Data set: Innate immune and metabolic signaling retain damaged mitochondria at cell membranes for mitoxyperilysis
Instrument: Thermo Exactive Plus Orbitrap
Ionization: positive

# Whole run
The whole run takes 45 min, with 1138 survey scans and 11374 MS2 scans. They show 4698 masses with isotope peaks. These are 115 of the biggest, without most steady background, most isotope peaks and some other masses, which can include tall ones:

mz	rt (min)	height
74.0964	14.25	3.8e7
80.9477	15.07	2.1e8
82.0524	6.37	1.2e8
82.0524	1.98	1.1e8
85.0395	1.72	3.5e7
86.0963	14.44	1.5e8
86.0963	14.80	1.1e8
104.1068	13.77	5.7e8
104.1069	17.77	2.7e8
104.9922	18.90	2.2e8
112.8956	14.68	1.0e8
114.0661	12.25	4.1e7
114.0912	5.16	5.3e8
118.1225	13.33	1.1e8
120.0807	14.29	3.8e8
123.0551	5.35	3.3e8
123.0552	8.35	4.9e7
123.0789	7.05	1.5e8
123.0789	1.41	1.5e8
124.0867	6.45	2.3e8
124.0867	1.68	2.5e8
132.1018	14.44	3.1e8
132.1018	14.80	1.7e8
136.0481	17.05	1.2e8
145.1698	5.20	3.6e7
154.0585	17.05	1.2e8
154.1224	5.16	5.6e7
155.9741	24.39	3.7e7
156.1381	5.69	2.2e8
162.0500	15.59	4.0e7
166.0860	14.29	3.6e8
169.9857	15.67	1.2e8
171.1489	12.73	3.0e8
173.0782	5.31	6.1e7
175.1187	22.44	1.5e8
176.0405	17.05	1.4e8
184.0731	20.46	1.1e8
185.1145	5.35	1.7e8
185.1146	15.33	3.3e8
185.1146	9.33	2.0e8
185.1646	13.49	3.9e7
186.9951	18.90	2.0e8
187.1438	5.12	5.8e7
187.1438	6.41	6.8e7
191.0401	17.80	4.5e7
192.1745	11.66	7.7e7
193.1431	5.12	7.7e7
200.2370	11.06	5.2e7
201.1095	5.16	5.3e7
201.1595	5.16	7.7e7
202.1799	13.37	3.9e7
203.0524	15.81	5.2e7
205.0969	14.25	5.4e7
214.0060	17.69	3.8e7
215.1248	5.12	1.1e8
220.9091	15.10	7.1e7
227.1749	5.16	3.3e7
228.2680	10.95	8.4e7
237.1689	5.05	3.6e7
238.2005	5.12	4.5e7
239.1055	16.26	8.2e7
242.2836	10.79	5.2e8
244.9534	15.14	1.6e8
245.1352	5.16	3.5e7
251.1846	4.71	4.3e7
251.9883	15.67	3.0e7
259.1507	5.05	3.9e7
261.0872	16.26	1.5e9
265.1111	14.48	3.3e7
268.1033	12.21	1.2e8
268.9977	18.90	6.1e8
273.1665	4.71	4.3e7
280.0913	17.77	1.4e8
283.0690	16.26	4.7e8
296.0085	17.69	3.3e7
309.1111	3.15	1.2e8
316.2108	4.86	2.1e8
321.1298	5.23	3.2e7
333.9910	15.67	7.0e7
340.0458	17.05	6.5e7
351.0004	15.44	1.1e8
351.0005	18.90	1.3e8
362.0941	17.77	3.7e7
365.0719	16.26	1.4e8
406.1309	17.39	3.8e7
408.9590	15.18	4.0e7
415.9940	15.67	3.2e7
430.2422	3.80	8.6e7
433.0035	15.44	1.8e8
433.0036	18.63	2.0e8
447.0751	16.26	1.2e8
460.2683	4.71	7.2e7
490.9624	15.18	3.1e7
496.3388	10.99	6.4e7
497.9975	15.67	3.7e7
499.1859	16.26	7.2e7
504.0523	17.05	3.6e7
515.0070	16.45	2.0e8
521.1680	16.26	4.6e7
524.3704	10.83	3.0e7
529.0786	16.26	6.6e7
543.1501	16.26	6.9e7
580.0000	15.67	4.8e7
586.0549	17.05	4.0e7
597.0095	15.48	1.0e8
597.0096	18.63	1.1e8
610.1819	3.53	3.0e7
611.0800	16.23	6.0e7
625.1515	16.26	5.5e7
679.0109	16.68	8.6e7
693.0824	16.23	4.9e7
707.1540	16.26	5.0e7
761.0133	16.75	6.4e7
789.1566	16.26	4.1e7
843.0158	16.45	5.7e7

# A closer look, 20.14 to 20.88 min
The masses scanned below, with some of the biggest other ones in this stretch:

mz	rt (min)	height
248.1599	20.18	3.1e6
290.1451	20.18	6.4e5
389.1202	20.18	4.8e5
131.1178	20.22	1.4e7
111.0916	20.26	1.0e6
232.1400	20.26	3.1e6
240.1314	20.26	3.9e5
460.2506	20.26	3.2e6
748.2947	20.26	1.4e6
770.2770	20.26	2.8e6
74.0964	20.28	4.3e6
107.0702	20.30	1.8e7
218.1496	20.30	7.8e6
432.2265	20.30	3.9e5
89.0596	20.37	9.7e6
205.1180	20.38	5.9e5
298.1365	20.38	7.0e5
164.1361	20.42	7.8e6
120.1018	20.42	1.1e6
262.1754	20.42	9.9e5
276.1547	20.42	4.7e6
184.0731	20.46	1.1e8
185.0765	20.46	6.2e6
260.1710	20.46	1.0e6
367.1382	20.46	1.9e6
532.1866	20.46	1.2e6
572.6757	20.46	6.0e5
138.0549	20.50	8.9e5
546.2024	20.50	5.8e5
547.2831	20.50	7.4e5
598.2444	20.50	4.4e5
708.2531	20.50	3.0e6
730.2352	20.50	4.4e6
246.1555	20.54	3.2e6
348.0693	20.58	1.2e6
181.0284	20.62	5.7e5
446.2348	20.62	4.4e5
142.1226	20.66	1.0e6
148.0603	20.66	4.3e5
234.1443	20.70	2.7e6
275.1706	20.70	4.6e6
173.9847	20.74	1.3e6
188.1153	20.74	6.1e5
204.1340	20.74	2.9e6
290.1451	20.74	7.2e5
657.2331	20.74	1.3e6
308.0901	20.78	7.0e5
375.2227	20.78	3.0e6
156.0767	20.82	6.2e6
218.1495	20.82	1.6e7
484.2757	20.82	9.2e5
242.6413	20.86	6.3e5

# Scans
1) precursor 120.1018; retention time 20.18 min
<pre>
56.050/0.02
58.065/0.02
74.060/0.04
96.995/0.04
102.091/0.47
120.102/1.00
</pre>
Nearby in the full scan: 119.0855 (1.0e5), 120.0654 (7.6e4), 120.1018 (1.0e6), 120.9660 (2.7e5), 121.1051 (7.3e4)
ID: Ion formula C5H14NO2+; adduct and structure open. Estimated probability 0.99.
Peaks:
74.060 C3H8NO+ loss of C2H6O
102.091 C5H12NO+ loss of H2O
120.102 C5H14NO2+ (precursor)

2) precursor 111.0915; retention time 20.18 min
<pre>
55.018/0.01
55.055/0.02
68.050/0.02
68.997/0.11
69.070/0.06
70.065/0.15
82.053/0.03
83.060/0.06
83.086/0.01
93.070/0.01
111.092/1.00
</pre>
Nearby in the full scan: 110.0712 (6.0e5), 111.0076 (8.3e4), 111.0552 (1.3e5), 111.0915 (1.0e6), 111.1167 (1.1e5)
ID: Ion formula C6H11N2+; adduct and structure open. Estimated probability 0.97.
Peaks:
55.055 C4H7+ loss of C2H4N2
68.050 C4H6N+ loss of C2H5N
69.070 C5H9+ loss of CH2N2
70.065 C4H8N+ loss of C2H3N
83.060 C4H7N2+ loss of C2H4
111.092 C6H11N2+ (precursor)

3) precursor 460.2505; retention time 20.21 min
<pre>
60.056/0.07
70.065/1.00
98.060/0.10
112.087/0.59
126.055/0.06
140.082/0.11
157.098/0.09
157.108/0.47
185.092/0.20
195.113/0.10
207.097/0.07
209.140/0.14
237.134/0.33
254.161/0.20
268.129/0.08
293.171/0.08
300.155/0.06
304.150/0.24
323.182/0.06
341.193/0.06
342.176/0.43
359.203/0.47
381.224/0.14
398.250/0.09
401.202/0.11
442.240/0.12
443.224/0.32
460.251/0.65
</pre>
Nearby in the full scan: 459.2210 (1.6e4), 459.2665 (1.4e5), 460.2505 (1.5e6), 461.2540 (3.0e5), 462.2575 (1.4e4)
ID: Likely formula C18H33N7O7 ([M+H]+, ion C18H34N7O7+). Estimated probability 0.99.
Peaks:
70.065 C4H8N+
98.060 C5H8NO+
112.087 C5H10N3+
126.055 C6H8NO2+
140.082 C6H10N3O+
157.098 C7H13N2O2+
157.108 C6H13N4O+
185.092 C8H13N2O3+
195.113 C10H15N2O2+
207.097 C7H15N2O5+
209.140 C10H17N4O+
237.134 C11H17N4O2+
268.129 C12H18N3O4+
300.155 C13H22N3O5+
304.150 C12H22N3O6+
341.193 C14H25N6O4+
342.176 C14H24N5O5+
359.203 C14H27N6O5+
381.224 C17H29N6O4+ loss of CH5NO3
398.250 C17H32N7O4+ loss of CH2O3
401.202 C17H29N4O7+ loss of CH5N3
442.240 C18H32N7O6+ loss of H2O
443.224 C18H31N6O7+ loss of NH3
460.251 C18H34N7O7+ (precursor)
Possible structures for C18H33N7O7 [M+H]+ (probability):
CC(O)C(NC(=O)C(CO)NC(=O)C1CCCN1C(=O)C(N)CCCNC(=N)N)C(=O)O (in silico): 10%
other: 90%

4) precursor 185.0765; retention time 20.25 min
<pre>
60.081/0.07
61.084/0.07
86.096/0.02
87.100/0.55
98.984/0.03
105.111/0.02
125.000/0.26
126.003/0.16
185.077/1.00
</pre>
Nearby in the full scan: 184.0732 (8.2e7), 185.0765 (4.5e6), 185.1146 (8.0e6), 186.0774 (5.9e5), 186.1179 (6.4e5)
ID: Ion formula C5H15NO4P+; adduct and structure open. What was isolated is the M+1 isotope of that ion. The spectrum may be mixed.

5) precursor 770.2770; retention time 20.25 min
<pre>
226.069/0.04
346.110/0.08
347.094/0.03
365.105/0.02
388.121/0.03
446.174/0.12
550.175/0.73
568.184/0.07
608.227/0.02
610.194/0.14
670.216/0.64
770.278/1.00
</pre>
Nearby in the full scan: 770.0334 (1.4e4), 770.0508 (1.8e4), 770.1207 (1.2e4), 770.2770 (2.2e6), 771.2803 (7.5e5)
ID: Likely formula C28H49N3O20 ([M+Na]+, ion C28H49N3NaO20+). Estimated probability 0.75. Class: Organooxygen compounds.
Peaks:
226.069 C8H13NNaO5+
446.174 C16H29N3NaO10+
670.216 C24H41NNaO19+
770.278 C28H49N3NaO20+ (precursor)

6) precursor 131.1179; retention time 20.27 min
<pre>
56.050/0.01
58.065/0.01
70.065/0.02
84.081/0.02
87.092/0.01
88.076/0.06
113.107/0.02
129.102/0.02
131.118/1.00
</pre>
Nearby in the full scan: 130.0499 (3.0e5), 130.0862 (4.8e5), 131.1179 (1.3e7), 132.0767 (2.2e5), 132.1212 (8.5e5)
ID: Formula C6H14N2O, ion [M+H]+. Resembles 1-Piperazineethanol (OCCN1CCNCC1) but not peak for peak; possibly an isomer.
Peaks:
56.050 C3H6N+ loss of C3H9NO
58.065 C3H8N+ loss of C3H7NO
70.065 C4H8N+ loss of C2H7NO
84.081 C5H10N+ loss of CH5NO
88.076 C4H10NO+ loss of C2H5N
113.107 C6H13N2+ loss of H2O
131.118 C6H15N2O+ (precursor)

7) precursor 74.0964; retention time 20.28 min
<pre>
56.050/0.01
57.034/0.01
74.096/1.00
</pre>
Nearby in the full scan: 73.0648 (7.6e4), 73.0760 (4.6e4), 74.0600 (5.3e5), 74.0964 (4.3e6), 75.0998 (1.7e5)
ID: Ion formula C4H12N+; adduct and structure open. This scan alone may not settle the call.

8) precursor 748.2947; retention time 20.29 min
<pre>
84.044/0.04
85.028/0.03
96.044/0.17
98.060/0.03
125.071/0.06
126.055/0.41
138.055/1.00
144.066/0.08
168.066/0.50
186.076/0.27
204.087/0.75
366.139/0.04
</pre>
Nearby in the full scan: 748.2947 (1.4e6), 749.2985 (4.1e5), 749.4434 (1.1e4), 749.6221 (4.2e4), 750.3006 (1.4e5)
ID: Elutes with scan 5, and the two masses fit one molecule, C28H49N3O20, as [M+Na]+ there and [M+H]+ here. That would make the ion C28H50N3O20+.
Peaks:
84.044 C4H6NO+
96.044 C5H6NO+
125.071 C6H9N2O+
126.055 C6H8NO2+
138.055 C7H8NO2+
144.066 C6H10NO3+
168.066 C8H10NO3+
186.076 C8H12NO4+
204.087 C8H14NO5+

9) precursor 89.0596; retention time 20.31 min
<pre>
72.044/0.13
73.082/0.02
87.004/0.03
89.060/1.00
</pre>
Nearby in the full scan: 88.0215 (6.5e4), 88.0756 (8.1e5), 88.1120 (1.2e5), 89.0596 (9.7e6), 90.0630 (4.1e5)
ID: Ion formula probably C4H9O2+.

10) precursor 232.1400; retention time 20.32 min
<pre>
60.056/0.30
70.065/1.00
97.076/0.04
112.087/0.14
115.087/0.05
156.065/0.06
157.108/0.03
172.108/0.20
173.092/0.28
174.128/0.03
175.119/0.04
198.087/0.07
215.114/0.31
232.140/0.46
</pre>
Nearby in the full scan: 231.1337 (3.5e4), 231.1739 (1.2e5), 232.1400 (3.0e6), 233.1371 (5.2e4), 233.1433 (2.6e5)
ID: Tentatively Gly-Arg, N=C(N)NCCCC(NC(=O)CN)C(=O)O or a related isomer (C8H17N5O3, [M+H]+). Estimated probability 0.52.
Peaks:
70.065 C4H8N+
112.087 C5H10N3+
115.087 C5H11N2O+
172.108 C7H14N3O2+ loss of CH4N2O
173.092 C7H13N2O3+ loss of CH5N3
175.119 C6H15N4O2+ loss of C2H3NO
215.114 C8H15N4O3+ loss of NH3
232.140 C8H18N5O3+ (precursor)
Possible structures for C8H17N5O3 [M+H]+ (probability):
Gly-Arg, N=C(N)NCCCC(NC(=O)CN)C(=O)O: 37%
Arginylglycine, N=C(N)NCCCC(N)C(=O)NCC(=O)O: 3%
other: 60%

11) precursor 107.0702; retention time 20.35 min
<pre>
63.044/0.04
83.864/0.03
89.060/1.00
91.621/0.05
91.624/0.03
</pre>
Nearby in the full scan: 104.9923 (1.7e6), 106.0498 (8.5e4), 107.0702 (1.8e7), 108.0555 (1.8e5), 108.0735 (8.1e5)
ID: [M+H]+ of C4H10O3, probably Diethylene glycol, OCCOCCO. Estimated probability 0.71. Class: Organooxygen compounds.
Peaks:
63.044 C2H7O2+ loss of C2H4O
89.060 C4H9O2+ loss of H2O
Possible structures for C4H10O3 [M+H]+ (probability):
Diethylene glycol, OCCOCCO: 71%
other: 29%

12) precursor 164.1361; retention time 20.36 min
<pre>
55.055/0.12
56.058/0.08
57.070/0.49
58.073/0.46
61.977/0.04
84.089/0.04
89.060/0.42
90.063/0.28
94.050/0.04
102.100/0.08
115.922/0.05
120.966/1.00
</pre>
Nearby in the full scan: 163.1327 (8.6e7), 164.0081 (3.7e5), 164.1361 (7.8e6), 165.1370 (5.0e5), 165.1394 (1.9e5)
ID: No confident formula. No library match.

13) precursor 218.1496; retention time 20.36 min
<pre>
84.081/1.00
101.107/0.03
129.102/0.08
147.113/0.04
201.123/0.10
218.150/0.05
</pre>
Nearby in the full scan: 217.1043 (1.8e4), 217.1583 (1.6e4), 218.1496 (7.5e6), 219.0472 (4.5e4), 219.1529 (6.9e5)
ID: Ion formula C9H20N3O3+; adduct and structure open. Estimated probability 1.00.
Peaks:
84.081 C5H10N+
129.102 C6H13N2O+ loss of C3H7NO2
201.123 C9H17N2O3+ loss of NH3
218.150 C9H20N3O3+ (precursor)

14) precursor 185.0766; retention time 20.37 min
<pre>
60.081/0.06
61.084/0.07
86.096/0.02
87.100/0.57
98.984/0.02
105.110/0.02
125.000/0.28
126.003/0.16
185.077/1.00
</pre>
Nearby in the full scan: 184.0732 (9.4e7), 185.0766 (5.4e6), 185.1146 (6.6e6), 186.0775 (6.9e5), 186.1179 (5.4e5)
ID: Ion formula C5H15NO4P+; adduct and structure open. What was isolated is the M+1 isotope of that ion. The spectrum may be mixed.

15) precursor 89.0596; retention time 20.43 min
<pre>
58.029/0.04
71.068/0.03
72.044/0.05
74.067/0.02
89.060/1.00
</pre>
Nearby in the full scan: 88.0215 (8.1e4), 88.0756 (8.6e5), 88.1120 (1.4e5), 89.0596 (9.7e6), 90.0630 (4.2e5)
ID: Ion formula probably C4H9O2+.

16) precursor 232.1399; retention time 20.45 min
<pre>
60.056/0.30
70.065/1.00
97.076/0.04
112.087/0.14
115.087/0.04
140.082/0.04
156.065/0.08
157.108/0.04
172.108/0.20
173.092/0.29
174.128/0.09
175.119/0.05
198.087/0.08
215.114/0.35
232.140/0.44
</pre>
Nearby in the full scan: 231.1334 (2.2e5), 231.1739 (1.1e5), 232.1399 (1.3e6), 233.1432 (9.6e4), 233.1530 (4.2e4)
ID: Tentatively Gly-Arg, N=C(N)NCCCC(NC(=O)CN)C(=O)O or a related isomer (C8H17N5O3, [M+H]+). Estimated probability 0.52.
Peaks:
70.065 C4H8N+
112.087 C5H10N3+
115.087 C5H11N2O+
172.108 C7H14N3O2+ loss of CH4N2O
173.092 C7H13N2O3+ loss of CH5N3
175.119 C6H15N4O2+ loss of C2H3NO
215.114 C8H15N4O3+ loss of NH3
232.140 C8H18N5O3+ (precursor)
Possible structures for C8H17N5O3 [M+H]+ (probability):
Gly-Arg, N=C(N)NCCCC(NC(=O)CN)C(=O)O: 37%
Arginylglycine, N=C(N)NCCCC(N)C(=O)NCC(=O)O: 3%
other: 60%

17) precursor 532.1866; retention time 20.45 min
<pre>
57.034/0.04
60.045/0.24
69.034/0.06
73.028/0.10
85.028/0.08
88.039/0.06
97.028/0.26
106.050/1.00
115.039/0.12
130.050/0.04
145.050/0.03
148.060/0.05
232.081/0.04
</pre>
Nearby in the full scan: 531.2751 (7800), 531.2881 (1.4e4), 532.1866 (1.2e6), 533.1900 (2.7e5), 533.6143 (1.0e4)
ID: Ranked ion formulas (unconfirmed): C19H34NO16+, score 0.73. If C19H34NO16+: assigned ions: 148.060 C5H10NO4+, 115.039 C5H7O3+, 106.050 C3H8NO3+, 97.028 C5H5O2+, 88.039 C3H6NO2+, 85.028 C4H5O2+, 73.028 C3H5O2+, 69.034 C4H5O+, 60.045 C2H6NO+. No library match.

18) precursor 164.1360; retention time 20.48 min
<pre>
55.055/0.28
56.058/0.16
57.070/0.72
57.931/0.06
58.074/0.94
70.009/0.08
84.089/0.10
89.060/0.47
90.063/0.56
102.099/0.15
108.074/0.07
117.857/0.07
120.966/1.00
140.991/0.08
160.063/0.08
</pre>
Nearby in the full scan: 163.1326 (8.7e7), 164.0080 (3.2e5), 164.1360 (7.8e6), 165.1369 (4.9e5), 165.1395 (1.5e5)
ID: No confident formula. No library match.

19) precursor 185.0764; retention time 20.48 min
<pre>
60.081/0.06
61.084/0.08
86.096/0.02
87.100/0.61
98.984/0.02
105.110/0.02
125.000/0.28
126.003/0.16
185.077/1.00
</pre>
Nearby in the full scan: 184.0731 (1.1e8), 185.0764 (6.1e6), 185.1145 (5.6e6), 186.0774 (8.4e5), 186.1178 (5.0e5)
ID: Ion formula C5H15NO4P+; adduct and structure open. What was isolated is the M+1 isotope of that ion. The spectrum may be mixed.

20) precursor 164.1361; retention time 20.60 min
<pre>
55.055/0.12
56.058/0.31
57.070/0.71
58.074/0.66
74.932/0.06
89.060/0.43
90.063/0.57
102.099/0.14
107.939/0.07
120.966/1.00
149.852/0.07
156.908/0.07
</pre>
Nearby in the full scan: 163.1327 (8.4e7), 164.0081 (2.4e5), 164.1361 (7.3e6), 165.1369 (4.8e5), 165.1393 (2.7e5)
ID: No confident formula. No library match.

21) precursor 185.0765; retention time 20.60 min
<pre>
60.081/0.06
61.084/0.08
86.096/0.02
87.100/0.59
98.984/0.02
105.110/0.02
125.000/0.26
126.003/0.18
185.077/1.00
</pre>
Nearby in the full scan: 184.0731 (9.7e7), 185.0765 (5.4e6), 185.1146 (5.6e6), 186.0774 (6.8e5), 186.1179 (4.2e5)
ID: Ion formula C5H15NO4P+; adduct and structure open. What was isolated is the M+1 isotope of that ion. The spectrum may be mixed.

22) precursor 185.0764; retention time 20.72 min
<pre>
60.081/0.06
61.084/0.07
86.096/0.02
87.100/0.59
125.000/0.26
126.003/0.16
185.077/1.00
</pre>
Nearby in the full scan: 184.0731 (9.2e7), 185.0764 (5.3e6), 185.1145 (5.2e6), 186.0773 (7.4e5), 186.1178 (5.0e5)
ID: Ion formula C5H15NO4P+; adduct and structure open. What was isolated is the M+1 isotope of that ion. The spectrum may be mixed.

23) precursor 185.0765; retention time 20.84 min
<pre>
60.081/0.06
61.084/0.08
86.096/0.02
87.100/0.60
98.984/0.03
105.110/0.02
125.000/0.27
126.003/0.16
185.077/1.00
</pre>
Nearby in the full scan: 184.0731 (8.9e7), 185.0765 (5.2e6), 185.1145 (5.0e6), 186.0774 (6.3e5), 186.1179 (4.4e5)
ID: Ion formula C5H15NO4P+; adduct and structure open. What was isolated is the M+1 isotope of that ion. The spectrum may be mixed.

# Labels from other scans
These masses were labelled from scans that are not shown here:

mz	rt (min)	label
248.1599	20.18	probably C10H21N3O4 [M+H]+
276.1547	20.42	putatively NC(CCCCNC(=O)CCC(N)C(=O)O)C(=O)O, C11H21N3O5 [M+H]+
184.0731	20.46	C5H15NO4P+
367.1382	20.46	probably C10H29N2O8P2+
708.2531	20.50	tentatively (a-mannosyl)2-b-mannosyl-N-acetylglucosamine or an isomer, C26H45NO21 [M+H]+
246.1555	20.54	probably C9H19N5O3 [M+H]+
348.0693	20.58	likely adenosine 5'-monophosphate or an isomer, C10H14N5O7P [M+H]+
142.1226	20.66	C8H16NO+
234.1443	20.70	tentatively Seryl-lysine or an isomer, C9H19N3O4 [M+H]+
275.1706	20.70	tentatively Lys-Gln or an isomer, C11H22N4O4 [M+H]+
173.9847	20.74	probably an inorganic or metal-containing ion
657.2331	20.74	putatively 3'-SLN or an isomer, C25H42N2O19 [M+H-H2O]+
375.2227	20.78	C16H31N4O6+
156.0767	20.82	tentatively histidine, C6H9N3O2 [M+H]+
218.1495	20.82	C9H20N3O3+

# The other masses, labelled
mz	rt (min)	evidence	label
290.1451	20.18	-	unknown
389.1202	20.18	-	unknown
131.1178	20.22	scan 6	tentatively 1-Piperazineethanol or an isomer, C6H14N2O [M+H]+, usually a lab contaminant
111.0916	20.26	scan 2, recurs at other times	C6H11N2+ (perhaps background, or a peak's tail)
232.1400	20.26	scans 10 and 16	tentatively Gly-Arg or an isomer, C8H17N5O3 [M+H]+
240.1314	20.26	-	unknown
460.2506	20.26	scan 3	probably C18H33N7O7 [M+H]+
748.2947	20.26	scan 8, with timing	probably [M+H]+ of the molecule that gives 770.2770 (C28H49N3O20)
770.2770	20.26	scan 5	probably C28H49N3O20 [M+Na]+
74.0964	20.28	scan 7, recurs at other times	probably C4H12N+ (perhaps background, or a peak's tail)
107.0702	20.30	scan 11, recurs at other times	likely Diethylene glycol, C4H10O3 [M+H]+, usually a lab contaminant (perhaps background, or a peak's tail)
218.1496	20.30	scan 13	C9H20N3O3+
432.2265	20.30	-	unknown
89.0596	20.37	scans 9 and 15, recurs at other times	tentatively C4H9O2+ (perhaps background, or a peak's tail)
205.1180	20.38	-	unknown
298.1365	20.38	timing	probably [M+Na]+ of the molecule that gives 276.1547 (putatively NC(CCCCNC(=O)CCC(N)C(=O)O)C(=O)O)
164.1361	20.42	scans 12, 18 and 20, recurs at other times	unknown (perhaps background, or a peak's tail)
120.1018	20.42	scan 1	C5H14NO2+
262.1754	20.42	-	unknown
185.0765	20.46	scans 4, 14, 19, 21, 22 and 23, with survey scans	probably an isotope peak of 184.0731
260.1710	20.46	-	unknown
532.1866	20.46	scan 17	unknown
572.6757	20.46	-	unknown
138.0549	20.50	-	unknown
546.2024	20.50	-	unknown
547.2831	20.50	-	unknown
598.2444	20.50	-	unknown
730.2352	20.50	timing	probably [M+Na]+ of the molecule that gives 708.2531 (tentatively (a-mannosyl)2-b-mannosyl-N-acetylglucosamine or an isomer)
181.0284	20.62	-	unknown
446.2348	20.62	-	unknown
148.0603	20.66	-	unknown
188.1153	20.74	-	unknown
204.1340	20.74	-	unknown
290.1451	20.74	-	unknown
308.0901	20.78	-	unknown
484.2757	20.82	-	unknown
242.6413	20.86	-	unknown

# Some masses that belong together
- At 20.26 min, 2 masses probably come from one molecule, C28H49N3O20: 770.2770 [M+Na]+ and 748.2947 [M+H]+.
- At 20.42 min, 2 masses probably come from one molecule, putatively NC(CCCCNC(=O)CCC(N)C(=O)O)C(=O)O (C11H21N3O5): 276.1547 [M+H]+ and 298.1365 [M+Na]+.
- At 20.50 min, 2 masses probably come from one molecule, tentatively (a-mannosyl)2-b-mannosyl-N-acetylglucosamine or an isomer (C26H45NO21): 708.2531 [M+H]+ and 730.2352 [M+Na]+.